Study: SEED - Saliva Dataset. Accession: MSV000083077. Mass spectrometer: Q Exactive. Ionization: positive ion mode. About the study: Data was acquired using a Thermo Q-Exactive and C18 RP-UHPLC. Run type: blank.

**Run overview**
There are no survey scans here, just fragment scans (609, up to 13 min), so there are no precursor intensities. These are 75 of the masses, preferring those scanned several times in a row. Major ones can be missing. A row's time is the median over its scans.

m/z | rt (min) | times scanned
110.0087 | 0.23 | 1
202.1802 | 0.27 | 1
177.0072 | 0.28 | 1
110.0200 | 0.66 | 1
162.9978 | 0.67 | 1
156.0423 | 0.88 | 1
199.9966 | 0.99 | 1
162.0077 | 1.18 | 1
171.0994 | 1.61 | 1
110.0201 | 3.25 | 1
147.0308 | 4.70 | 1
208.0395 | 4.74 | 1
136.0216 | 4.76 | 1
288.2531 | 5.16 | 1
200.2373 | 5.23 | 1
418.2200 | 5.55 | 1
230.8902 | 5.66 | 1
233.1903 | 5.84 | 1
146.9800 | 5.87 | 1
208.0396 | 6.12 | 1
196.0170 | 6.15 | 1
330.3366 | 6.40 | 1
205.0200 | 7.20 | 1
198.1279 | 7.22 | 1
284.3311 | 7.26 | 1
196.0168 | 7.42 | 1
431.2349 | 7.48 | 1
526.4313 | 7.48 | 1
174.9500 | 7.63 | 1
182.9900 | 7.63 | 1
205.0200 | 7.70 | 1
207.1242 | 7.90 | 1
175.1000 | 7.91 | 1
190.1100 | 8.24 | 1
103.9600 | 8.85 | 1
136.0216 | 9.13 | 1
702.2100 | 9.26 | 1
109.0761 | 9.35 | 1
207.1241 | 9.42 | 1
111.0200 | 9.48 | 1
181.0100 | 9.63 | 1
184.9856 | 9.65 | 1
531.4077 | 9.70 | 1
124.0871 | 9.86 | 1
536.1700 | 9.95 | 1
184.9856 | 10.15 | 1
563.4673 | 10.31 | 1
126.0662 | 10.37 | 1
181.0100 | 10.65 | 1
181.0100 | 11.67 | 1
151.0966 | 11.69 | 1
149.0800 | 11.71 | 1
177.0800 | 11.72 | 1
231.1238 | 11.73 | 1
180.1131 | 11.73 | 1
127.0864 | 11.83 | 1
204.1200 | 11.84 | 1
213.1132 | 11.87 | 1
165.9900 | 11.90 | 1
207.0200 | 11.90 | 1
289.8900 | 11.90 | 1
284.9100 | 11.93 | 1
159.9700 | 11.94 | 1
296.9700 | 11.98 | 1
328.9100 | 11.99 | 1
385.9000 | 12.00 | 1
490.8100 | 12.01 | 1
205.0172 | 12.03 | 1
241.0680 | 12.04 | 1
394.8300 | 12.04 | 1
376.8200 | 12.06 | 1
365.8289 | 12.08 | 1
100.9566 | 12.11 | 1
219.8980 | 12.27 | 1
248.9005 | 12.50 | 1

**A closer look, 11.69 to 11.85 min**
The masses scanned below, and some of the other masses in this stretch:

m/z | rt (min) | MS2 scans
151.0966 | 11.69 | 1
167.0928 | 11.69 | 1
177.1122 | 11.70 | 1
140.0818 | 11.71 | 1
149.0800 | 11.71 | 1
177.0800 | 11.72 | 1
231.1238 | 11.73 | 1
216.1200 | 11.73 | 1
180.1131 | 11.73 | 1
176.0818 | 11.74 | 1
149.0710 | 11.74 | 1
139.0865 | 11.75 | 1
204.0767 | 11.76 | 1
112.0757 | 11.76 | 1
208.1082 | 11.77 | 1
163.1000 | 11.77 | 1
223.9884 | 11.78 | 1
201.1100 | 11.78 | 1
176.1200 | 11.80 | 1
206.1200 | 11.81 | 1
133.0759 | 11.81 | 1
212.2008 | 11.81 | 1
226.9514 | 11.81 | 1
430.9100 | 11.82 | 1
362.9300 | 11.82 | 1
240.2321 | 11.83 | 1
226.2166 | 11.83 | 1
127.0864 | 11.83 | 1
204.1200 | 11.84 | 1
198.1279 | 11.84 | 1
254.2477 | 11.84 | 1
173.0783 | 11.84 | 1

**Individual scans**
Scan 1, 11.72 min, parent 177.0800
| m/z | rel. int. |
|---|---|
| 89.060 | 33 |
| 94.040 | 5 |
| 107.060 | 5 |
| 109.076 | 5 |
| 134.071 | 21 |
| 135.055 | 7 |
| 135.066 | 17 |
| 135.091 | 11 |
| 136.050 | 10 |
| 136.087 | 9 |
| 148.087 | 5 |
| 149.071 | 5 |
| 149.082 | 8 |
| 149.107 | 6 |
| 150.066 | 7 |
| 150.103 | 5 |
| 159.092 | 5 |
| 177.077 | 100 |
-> Ion formula probably C8H9N4O+. (p = 0.88).
Assigned peaks: 177.077 precursor | 150.066 C7H8N3O+ loss of HCN | 149.082 C7H9N4+ loss of CO | 136.050 C6H6N3O+ loss of C2H3N | 135.066 C6H7N4+ loss of C2H2O | 135.055 C7H7N2O+ loss of CH2N2 | 134.071 C7H8N3+ loss of HNCO | 109.076 C6H9N2+ loss of C2N2O | 107.060 C6H7N2+ loss of C2H2N2O | 94.040 C4H4N3+ loss of C4H5NO

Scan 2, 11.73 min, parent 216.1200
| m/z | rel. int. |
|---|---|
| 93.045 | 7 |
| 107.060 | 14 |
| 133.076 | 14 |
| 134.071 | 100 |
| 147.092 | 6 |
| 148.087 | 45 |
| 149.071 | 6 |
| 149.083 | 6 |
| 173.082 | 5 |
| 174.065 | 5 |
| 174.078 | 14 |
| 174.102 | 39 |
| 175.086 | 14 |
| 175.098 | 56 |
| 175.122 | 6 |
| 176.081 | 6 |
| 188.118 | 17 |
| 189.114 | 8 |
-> By mass alone: 148.087 C8H10N3+, 134.071 C7H8N3+, 133.076 C8H9N2+, 107.060 C6H7N2+, 93.045 C5H5N2+. No confident formula. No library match.

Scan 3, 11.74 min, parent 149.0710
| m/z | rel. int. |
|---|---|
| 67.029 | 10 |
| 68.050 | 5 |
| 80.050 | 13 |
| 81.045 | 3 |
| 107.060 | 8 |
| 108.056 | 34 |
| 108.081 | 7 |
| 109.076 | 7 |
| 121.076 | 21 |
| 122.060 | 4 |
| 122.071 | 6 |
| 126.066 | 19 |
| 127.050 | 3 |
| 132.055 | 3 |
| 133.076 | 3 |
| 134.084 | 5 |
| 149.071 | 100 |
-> Ion formula probably C8H9N2O+.

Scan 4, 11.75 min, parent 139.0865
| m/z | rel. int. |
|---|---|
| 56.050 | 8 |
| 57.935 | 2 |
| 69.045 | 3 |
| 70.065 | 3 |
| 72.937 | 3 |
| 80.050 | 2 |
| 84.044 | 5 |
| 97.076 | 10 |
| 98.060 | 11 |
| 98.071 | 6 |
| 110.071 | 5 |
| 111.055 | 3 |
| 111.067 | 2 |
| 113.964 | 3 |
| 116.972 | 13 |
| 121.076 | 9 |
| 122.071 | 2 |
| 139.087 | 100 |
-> Ion formula C7H11N2O+; adduct and structure open. (p = 0.91).
Assigned peaks: 139.087 precursor | 121.076 C7H9N2+ loss of H2O | 111.055 C5H7N2O+ loss of C2H4 | 98.060 C5H8NO+ loss of C2H3N | 97.076 C5H9N2+ loss of C2H2O | 84.044 C4H6NO+ loss of C3H5N | 80.050 C5H6N+ loss of C2H5NO | 70.065 C4H8N+ loss of C3H3NO | 69.045 C3H5N2+ loss of C4H6O | 56.050 C3H6N+ loss of C4H5NO

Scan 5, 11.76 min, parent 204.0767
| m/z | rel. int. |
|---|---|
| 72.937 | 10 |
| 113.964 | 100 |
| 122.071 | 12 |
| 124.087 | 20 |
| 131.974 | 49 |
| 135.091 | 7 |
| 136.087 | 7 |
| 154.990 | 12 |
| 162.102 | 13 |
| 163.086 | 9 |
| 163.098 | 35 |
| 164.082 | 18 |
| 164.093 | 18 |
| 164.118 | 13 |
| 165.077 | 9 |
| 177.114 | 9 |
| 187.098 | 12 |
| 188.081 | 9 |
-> By mass alone: 124.087 C6H10N3+, 122.071 C6H8N3+. No confident formula. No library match.

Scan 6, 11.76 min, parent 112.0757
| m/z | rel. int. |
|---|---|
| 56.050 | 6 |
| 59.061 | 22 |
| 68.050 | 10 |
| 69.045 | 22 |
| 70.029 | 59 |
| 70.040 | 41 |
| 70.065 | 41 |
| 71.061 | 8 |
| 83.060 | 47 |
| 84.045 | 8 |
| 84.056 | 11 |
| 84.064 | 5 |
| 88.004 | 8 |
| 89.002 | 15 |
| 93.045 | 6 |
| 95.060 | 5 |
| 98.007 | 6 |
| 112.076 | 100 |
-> C6H10NO+; most likely C6H9NO as [M+H]+. No structure assigned.

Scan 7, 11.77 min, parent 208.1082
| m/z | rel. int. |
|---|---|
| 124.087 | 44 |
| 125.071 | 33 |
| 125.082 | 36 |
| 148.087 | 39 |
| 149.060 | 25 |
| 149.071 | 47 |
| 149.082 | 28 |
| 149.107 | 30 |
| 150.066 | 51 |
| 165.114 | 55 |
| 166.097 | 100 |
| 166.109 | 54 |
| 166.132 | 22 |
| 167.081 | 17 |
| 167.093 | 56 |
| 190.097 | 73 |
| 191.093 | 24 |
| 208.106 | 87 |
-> Mass differences fit H2O to 190.097, C2H2O to 166.097, C2H4O2 to 148.087. By mass alone: 167.093 C7H11N4O+, 166.109 C7H12N5+, 166.097 C8H12N3O+, 149.107 C9H13N2+, 149.082 C7H9N4+, 148.087 C8H10N3+, 125.071 C6H9N2O+, 124.087 C6H10N3+. No confident formula. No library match.

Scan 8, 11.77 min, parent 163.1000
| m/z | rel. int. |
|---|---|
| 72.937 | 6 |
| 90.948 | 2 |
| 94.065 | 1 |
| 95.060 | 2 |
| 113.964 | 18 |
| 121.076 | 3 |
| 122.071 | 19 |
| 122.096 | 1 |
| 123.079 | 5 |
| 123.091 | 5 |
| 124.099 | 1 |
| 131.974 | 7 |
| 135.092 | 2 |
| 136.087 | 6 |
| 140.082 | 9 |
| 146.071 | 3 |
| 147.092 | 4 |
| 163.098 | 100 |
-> By mass alone: 122.096 C8H12N+, 94.065 C6H8N+. No confident formula. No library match.

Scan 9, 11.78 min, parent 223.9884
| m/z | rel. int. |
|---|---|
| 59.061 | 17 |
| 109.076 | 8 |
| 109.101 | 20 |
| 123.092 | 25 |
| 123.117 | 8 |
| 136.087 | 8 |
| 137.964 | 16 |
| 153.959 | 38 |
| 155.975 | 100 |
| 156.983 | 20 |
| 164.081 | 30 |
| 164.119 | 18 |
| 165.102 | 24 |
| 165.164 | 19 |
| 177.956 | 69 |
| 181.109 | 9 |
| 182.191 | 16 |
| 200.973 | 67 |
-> Reads as inorganic or metal-containing ion. (p = 0.80)

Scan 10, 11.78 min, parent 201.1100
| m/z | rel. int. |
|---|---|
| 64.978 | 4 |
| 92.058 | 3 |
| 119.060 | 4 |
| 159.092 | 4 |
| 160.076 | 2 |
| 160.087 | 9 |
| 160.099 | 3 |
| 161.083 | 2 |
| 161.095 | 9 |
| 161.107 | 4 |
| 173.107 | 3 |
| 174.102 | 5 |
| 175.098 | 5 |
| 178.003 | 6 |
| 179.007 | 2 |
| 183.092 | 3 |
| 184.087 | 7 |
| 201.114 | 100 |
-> By mass alone: 119.060 C7H7N2+. No confident formula. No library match.

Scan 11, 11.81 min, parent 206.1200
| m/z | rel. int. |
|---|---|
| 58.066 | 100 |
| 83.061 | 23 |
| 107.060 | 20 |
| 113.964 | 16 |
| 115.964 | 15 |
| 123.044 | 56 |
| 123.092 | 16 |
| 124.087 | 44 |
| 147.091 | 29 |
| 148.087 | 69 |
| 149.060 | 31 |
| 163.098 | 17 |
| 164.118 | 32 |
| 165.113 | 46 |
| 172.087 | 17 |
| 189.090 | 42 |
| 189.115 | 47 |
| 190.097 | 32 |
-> By mass alone: 58.066 C3H8N+. No confident formula. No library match.

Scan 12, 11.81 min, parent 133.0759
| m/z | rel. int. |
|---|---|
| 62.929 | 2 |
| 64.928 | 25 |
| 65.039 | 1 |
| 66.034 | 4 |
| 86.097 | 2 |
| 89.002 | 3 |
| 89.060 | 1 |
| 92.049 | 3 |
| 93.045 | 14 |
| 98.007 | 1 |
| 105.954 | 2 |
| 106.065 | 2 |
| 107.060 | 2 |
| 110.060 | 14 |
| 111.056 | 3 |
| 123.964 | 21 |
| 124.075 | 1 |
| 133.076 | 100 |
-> Ion formula probably C8H9N2+. This ion alone may not settle the call.

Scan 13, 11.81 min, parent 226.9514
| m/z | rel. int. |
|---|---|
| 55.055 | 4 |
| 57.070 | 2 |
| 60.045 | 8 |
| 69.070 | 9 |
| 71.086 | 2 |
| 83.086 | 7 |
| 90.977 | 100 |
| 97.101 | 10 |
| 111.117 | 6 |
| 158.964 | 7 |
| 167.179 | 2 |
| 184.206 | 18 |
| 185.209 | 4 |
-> Reads as salt cluster ion. (p = 0.95)

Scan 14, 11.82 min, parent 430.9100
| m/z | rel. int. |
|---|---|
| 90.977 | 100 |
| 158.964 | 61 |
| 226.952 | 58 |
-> Reads as salt cluster ion. (p = 0.80)

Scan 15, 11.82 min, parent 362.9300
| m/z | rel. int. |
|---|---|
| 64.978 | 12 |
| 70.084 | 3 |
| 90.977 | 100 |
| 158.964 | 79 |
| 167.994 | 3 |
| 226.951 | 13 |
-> Reads as salt cluster ion. (p = 0.97)

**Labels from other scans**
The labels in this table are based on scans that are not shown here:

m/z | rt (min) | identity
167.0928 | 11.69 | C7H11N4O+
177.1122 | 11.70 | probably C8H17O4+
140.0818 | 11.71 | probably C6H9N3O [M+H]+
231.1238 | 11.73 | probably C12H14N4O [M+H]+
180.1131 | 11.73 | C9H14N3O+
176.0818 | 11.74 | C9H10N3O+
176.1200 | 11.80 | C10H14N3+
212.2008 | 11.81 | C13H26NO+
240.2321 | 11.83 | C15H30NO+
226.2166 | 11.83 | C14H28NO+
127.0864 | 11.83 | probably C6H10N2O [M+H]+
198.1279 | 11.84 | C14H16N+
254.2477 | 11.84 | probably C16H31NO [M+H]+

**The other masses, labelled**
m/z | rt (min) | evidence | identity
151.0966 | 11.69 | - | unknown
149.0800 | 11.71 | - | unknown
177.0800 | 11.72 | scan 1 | tentatively C8H9N4O+
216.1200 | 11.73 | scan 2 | unknown
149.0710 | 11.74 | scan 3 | tentatively C8H9N2O+
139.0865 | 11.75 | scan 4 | C7H11N2O+
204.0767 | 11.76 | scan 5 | unknown
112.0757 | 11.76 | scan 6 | probably C6H9NO [M+H]+
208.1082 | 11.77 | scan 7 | unknown
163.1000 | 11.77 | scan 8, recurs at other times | unknown (perhaps background, or a peak's tail)
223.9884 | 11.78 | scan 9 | probably an inorganic or metal-containing ion
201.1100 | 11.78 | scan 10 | unknown
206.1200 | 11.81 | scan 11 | unknown
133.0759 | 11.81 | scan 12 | tentatively C8H9N2+
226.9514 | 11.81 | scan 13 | probably a salt cluster ion
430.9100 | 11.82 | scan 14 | probably a salt cluster ion
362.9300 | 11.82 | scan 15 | probably a salt cluster ion
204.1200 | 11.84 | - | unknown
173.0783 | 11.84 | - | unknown